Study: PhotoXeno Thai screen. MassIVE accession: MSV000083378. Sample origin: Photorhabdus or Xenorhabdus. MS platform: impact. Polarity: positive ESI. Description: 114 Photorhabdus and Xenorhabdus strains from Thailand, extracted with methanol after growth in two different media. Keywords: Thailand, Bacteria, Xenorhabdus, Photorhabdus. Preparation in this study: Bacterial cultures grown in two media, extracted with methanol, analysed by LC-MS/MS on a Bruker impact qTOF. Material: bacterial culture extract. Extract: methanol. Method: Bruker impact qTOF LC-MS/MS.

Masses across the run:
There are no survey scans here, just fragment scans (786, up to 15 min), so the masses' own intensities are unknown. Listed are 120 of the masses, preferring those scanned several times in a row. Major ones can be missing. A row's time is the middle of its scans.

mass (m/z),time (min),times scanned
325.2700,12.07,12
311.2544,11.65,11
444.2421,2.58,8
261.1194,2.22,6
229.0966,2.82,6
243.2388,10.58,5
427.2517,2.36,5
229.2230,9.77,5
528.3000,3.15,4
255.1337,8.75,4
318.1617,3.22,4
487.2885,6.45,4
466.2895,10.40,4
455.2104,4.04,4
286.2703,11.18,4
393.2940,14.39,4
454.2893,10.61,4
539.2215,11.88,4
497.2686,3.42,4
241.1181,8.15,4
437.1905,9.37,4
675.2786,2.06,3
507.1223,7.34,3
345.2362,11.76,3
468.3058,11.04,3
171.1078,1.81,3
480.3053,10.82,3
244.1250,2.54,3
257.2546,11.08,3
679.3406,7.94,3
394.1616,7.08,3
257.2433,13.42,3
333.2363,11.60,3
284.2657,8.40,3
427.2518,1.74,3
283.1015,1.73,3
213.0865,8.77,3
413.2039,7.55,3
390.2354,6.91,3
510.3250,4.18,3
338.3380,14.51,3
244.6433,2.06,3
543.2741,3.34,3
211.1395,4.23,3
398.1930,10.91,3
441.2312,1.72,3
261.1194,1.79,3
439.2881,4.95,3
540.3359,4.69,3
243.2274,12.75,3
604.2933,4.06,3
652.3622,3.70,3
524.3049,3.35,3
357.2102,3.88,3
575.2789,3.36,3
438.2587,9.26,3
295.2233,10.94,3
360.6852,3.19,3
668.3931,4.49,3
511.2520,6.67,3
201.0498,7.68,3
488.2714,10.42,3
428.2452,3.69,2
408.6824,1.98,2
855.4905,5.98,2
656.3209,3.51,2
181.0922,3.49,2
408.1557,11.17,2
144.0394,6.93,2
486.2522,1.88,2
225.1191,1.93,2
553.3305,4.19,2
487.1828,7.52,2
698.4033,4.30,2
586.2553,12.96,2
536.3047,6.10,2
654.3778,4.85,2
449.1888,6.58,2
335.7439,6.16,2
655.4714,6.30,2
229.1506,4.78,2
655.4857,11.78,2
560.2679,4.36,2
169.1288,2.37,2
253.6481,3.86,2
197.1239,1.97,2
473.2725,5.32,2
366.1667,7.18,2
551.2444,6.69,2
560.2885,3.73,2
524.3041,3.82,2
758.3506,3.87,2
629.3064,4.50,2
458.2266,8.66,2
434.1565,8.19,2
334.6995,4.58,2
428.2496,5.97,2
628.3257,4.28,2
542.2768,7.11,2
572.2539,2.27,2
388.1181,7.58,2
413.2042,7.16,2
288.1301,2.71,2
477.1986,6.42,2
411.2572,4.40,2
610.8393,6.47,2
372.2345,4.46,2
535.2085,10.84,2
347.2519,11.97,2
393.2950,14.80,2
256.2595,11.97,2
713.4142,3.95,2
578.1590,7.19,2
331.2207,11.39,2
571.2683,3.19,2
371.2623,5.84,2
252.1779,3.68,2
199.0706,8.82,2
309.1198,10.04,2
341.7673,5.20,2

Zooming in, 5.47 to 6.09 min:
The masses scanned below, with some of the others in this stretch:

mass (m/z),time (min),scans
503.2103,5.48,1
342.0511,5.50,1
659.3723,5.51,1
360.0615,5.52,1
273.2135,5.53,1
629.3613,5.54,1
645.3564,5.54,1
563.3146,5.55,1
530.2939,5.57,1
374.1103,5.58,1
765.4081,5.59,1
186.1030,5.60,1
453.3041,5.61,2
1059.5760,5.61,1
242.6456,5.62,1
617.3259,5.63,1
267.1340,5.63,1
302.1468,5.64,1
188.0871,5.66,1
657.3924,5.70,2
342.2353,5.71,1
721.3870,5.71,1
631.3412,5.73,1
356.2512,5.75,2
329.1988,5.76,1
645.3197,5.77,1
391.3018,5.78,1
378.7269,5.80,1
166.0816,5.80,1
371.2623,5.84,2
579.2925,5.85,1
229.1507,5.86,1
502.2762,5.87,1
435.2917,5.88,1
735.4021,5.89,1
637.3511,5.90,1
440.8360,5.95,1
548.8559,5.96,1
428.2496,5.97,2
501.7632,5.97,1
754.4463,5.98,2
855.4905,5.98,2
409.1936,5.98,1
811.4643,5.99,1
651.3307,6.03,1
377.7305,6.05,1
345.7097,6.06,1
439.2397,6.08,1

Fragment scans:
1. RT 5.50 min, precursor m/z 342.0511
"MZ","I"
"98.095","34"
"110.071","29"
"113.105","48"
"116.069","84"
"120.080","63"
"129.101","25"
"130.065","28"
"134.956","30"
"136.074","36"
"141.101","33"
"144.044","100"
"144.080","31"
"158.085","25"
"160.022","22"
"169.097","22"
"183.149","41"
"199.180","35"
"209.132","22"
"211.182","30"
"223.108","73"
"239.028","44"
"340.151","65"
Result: Tentative composition C16H12N3O4S+. This scan alone may not settle the call. Much of the strong signal is not assigned to this ion.

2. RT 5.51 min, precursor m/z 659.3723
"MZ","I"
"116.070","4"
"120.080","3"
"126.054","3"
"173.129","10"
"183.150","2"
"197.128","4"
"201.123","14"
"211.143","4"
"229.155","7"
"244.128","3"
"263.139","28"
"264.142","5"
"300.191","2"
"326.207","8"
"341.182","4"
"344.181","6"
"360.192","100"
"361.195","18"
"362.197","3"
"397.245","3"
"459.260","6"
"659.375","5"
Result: Ion C33H51N6O8+, likely [M+H]+ of C33H50N6O8; structure open.
Peak formulas, by exact mass:
- 659.375 = precursor
- 459.260 = C24H35N4O5+
- 201.123 = C9H17N2O3+
- 197.128 = C10H17N2O2+
- 173.129 = C8H17N2O2+
- 116.070 = C5H10NO2+

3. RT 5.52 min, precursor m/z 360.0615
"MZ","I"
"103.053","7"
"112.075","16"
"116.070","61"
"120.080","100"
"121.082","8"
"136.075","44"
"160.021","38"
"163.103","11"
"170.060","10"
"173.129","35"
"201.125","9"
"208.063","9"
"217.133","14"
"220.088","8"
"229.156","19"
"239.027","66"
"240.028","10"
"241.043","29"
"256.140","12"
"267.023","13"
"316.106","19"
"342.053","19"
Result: Tentatively Indolokine A8, O=C(O)CNC(=O)C1=NC(C(=O)O)=C(c2c[nH]c3ccccc23)SC1 (C16H13N3O5S, [M+H]+). This scan alone may not settle the call.
Peak formulas, by exact mass:
- 342.053 = C16H12N3O4S+ (H2O lost)
- 241.043 = C13H9N2OS+ (C3H5NO4 lost)
- 239.027 = C13H7N2OS+ (C3H7NO4 lost)
- 136.075 = C8H10NO+
- 103.053 = C8H7+
Ranked candidates for C16H13N3O5S [M+H]+:
- Indolokine A8, O=C(O)CNC(=O)C1=NC(C(=O)O)=C(c2c[nH]c3ccccc23)SC1: 67%
- not listed: 33%

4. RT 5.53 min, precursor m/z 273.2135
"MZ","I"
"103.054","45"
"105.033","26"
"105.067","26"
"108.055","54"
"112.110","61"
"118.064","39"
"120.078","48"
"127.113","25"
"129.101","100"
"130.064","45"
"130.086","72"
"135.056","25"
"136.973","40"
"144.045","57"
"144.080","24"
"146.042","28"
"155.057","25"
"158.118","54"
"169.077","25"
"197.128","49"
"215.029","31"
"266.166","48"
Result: Low-mass fragments fit 112.110 C7H14N+. Ranked ion formulas (unconfirmed): C14H29N2O3+, score 0.12.

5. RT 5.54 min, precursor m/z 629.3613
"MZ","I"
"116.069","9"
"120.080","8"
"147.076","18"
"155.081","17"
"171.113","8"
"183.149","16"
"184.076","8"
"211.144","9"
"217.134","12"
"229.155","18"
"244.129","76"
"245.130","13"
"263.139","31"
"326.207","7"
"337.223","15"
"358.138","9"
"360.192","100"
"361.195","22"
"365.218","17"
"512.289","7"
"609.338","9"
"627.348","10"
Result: Ion C32H49N6O7+, likely [M+H]+ of C32H48N6O7; structure open.
Peak formulas, by exact mass:
- 512.289 = C27H38N5O5+ (C5H11NO2 lost)
- 358.138 = C18H20N3O5+
- 217.134 = C13H17N2O+
- 211.144 = C11H19N2O2+
- 184.076 = C12H10NO+
- 183.149 = C10H19N2O+
- 171.113 = C8H15N2O2+
- 155.081 = C7H11N2O2+
- 147.076 = C5H11N2O3+
- 116.069 = C5H10NO2+

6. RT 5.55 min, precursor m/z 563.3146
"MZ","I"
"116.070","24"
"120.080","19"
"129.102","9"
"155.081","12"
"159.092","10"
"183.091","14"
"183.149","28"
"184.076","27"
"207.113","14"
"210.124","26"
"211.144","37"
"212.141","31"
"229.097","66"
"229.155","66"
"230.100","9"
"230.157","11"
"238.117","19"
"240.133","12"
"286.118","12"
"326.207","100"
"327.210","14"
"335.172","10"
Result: Low-mass fragments fit 116.070 C5H10NO2+.

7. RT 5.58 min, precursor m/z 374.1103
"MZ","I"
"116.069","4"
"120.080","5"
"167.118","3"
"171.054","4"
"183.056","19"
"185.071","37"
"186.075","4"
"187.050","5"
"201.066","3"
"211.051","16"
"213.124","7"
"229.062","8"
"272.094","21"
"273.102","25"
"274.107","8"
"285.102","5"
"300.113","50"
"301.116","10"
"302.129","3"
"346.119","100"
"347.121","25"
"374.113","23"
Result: Neutral losses: CO to 346.119, C2H2O3 to 300.113. Ranked ion formulas (unconfirmed): C21H16N3O4+, score 0.12.

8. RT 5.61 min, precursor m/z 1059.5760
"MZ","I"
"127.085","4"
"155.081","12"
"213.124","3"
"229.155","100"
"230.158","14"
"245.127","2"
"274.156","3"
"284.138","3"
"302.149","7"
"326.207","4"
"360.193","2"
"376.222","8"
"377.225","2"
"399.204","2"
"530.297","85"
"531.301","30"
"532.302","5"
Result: Ion formula C54H79N10O12+; adduct and structure open.

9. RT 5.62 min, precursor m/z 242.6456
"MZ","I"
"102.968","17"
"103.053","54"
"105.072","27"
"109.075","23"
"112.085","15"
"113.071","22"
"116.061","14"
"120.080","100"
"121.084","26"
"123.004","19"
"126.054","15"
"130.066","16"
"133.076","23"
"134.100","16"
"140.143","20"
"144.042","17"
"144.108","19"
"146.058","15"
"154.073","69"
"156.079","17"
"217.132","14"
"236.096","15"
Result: No annotation.

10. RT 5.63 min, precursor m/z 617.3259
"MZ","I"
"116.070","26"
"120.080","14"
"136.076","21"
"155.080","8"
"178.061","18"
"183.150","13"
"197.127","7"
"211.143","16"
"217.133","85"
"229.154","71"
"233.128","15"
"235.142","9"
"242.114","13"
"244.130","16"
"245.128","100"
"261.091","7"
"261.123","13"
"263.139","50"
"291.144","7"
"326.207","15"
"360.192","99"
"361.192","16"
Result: Ion C30H45N6O8+, likely [M+H]+ of C30H44N6O8; structure open.
Peak formulas, by exact mass:
- 261.123 = C14H17N2O3+
- 235.142 = C13H19N2O2+
- 229.154 = C11H21N2O3+
- 217.133 = C13H17N2O+
- 211.143 = C11H19N2O2+
- 197.127 = C10H17N2O2+
- 183.150 = C10H19N2O+
- 178.061 = C8H8N3O2+
- 155.080 = C7H11N2O2+
- 136.076 = C8H10NO+
- 116.070 = C5H10NO2+

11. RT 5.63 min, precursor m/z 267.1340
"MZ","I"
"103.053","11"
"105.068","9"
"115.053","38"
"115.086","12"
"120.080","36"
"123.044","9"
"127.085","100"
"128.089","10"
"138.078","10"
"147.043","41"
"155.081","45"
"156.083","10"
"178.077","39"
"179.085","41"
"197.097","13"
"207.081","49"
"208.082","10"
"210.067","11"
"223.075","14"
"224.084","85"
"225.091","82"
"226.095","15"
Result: Reads as calcium adduct ion (CaC9H25NO5+).

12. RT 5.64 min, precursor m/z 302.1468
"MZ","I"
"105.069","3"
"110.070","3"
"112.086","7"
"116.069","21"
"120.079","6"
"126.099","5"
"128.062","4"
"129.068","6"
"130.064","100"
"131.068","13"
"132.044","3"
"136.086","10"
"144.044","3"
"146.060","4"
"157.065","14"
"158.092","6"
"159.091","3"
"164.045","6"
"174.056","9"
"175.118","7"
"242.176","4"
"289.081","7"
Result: Ranked ion formulas (unconfirmed): C16H20N3O3+, score 0.62. The first would be C16H19N3O3 as [M+H]+. If C16H20N3O3+: assigned product ions: 174.056 C10H8NO2+, 164.045 C7H6N3O2+, 158.092 C6H12N3O2+, 157.065 C11H9O+, 146.060 C9H8NO+, 136.086 C7H10N3+, 130.064 C9H8N+, 129.068 C10H9+, 116.069 C5H10NO2+, 112.086 C5H10N3+.

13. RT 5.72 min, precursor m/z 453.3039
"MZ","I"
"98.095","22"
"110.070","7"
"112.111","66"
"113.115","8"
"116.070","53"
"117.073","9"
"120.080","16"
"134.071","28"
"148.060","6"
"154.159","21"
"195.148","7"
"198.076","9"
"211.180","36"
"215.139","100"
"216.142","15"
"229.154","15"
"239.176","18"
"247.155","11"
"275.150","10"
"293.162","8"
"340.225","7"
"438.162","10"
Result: Tentative composition C23H41N4O5+. This scan alone may not settle the call.
Peak formulas, by exact mass:
- 293.162 = C14H21N4O3+ (C9H20O2 lost)
- 229.154 = C11H21N2O3+
- 211.180 = C12H23N2O+
- 198.076 = C9H12NO4+
- 195.148 = C11H19N2O+
- 154.159 = C10H20N+
- 148.060 = C5H10NO4+
- 134.071 = C7H8N3+
- 116.070 = C5H10NO2+
- 112.111 = C7H14N+
- 110.070 = C5H8N3+
- 98.095 = C6H12N+

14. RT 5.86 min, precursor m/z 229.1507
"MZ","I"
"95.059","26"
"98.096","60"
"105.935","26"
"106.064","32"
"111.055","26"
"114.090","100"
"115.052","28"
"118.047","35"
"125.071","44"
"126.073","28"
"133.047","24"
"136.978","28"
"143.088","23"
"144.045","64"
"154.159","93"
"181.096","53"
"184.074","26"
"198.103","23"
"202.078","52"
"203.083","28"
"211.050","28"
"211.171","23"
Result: Low-mass fragments fit 154.159 C10H20N+.

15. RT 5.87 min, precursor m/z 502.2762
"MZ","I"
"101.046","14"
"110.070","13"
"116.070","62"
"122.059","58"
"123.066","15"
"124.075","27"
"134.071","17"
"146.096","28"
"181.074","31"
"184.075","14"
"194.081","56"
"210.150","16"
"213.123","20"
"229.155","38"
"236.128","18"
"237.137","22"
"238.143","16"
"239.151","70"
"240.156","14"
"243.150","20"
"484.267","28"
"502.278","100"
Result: Neutral losses: H2O to 484.267. Low-mass fragments fit 116.070 C5H10NO2+. Ranked ion formulas (unconfirmed): C21H45NO10P+, score 0.34.

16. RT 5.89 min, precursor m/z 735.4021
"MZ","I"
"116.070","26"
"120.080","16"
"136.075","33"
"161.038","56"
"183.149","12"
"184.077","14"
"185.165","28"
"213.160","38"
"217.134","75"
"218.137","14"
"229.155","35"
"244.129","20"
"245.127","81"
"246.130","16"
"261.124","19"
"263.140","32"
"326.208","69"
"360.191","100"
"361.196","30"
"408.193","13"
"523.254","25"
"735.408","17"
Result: Tentatively CC(C)CC(N)C(=O)NC(C(=O)NC(Cc1ccc(O)cc1)C(=O)N1CCCC1C(=O)NC(Cc1ccccc1)C(=O)N1CCCC1C(=O)O)C(C)C or a related isomer (C39H54N6O8, [M+H]+).
Peak formulas, by exact mass:
- 735.408 = precursor
- 245.127 = C14H17N2O2+
- 217.134 = C13H17N2O+
- 213.160 = C11H21N2O2+
- 185.165 = C10H21N2O+
- 184.077 = C12H10NO+
- 183.149 = C10H19N2O+
- 136.075 = C8H10NO+
- 116.070 = C5H10NO2+
Ranked candidates for C39H54N6O8 [M+H]+:
- CC(C)CC(N)C(=O)NC(C(=O)NC(Cc1ccc(O)cc1)C(=O)N1CCCC1C(=O)NC(Cc1ccccc1)C(=O)N1CCCC1C(=O)O)C(C)C: 38%
- CCC(C)C(NC(=O)C(N)C(C)C)C(=O)NC(Cc1ccc(O)cc1)C(=O)N1CCCC1C(=O)NC(Cc1ccccc1)C(=O)N1CCCC1C(=O)O (in silico): 3%
- not listed: 59%

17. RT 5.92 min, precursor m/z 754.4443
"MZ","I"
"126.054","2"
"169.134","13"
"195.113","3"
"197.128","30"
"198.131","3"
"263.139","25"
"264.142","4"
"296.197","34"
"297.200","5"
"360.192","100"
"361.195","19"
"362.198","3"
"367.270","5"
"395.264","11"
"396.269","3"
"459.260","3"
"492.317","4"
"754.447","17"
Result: Ion C39H60N7O8+, likely [M+H]+ of C39H59N7O8; structure open. Likely class: Polypeptides.
Peak formulas, by exact mass:
- 754.447 = precursor
- 197.128 = C10H17N2O2+
- 169.134 = C9H17N2O+
Ranked candidates for C39H59N7O8 [M+H]+:
- CC(C)C(N)C(=O)N1CCCC1C(=O)NC(C(=O)NC(C(=O)N1CCCC1C(=O)N1CCCC1C(=O)NC(Cc1ccccc1)C(=O)O)C(C)C)C(C)C (in silico): 12%
- not listed: 88%

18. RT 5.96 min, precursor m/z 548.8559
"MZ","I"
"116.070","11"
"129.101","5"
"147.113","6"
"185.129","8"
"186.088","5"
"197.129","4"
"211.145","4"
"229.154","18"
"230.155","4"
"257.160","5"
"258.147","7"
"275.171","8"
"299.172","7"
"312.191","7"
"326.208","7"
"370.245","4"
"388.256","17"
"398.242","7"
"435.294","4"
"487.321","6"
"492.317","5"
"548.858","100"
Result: Low-mass fragments fit 116.070 C5H10NO2+.

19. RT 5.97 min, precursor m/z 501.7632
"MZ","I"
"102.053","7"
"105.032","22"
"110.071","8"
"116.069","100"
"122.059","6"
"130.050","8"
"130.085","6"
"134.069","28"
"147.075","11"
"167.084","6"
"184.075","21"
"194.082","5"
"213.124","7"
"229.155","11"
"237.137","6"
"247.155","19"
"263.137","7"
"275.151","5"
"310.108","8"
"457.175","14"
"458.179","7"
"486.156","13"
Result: Low-mass fragments fit 116.069 C5H10NO2+, 102.053 C4H8NO2+.

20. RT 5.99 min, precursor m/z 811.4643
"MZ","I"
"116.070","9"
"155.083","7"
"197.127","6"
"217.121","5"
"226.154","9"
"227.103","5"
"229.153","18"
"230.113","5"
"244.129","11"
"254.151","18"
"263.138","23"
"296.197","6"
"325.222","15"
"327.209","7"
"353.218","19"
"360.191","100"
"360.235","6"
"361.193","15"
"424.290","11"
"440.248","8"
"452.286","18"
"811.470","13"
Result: Tentative composition C41H63N8O9+.
Peak formulas, by exact mass:
- 811.470 = precursor
- 263.138 = C14H19N2O3+
- 226.154 = C11H20N3O2+
- 217.121 = C14H17O2+
- 197.127 = C10H17N2O2+
- 116.070 = C5H10NO2+

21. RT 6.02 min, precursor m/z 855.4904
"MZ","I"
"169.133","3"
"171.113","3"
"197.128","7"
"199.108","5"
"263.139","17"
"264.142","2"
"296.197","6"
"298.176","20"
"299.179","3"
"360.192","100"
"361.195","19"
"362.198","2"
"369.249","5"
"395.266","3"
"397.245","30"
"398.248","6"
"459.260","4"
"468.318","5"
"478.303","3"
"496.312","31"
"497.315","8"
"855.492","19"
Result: Tentatively CC(C)C(NC(=O)C(NC(=O)C1CCCN1C(=O)C(N)C(C)O)C(C)C)C(=O)NC(C(=O)N1CCCC1C(=O)N1CCCC1C(=O)NC(Cc1ccccc1)C(=O)O)C(C)C or a related isomer (C43H66N8O10, [M+H]+). Likely class: Polypeptides.
Peak formulas, by exact mass:
- 855.492 = precursor
- 199.108 = C9H15N2O3+
- 197.128 = C10H17N2O2+

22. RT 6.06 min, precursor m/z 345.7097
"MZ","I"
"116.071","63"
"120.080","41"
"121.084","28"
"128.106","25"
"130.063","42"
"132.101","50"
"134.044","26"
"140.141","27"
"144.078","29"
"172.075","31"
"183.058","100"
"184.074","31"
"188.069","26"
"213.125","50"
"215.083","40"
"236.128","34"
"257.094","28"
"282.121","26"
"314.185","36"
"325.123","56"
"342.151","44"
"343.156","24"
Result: Low-mass fragments fit 140.141 C9H18N+, 121.084 C5H13O3+, 116.071 C5H10NO2+.

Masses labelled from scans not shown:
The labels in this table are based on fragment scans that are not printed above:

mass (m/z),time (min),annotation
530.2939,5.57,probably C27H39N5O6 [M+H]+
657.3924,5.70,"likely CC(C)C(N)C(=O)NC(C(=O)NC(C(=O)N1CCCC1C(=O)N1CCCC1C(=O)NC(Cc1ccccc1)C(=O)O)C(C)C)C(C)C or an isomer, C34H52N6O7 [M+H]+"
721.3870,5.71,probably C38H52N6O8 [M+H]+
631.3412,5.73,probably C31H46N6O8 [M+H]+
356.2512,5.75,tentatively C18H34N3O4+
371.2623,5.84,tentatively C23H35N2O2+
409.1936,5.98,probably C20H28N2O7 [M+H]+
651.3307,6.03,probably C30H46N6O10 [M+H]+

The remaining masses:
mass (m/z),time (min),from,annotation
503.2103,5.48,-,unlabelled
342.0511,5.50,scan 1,tentatively C16H12N3O4S+ (the spectrum may be mixed)
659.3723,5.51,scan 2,probably C33H50N6O8 [M+H]+
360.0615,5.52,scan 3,"tentatively Indolokine A8, C16H13N3O5S [M+H]+"
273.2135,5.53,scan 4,unlabelled
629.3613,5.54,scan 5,probably C32H48N6O7 [M+H]+
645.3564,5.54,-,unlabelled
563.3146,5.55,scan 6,unlabelled
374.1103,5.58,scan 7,unlabelled
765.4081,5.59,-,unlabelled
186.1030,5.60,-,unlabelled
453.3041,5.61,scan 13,tentatively C23H41N4O5+
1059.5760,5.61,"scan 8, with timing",probably [2M+H]+ of the molecule that gives 530.2939 (C27H39N5O6)
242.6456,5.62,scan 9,unlabelled
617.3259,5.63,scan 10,probably C30H44N6O8 [M+H]+
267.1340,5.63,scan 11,probably a calcium adduct ion
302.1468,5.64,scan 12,unlabelled
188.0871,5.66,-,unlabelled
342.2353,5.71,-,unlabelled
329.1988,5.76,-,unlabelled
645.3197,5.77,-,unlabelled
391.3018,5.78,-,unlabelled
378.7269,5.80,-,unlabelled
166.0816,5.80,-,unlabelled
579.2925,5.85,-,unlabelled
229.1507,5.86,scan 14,unlabelled
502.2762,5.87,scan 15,unlabelled
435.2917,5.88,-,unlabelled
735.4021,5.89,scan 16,"tentatively CC(C)CC(N)C(=O)NC(C(=O)NC(Cc1ccc(O)cc1)C(=O)N1CCCC1C(=O)NC(Cc1ccccc1)C(=O)N1CCCC1C(=O)O)C(C)C or an isomer, C39H54N6O8 [M+H]+"
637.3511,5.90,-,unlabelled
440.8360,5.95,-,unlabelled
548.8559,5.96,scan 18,unlabelled
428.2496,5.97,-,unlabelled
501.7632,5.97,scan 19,unlabelled
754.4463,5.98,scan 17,probably C39H59N7O8 [M+H]+
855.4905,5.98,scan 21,"tentatively CC(C)C(NC(=O)C(NC(=O)C1CCCN1C(=O)C(N)C(C)O)C(C)C)C(=O)NC(C(=O)N1CCCC1C(=O)N1CCCC1C(=O)NC(Cc1ccccc1)C(=O)O)C(C)C or an isomer, C43H66N8O10 [M+H]+"
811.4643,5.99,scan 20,tentatively C41H63N8O9+
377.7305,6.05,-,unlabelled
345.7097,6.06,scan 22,unlabelled
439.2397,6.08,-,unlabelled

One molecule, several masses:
- At 5.57 min, 2 masses probably come from one molecule, C27H39N5O6: 530.2939 [M+H]+ and 1059.5760 [2M+H]+.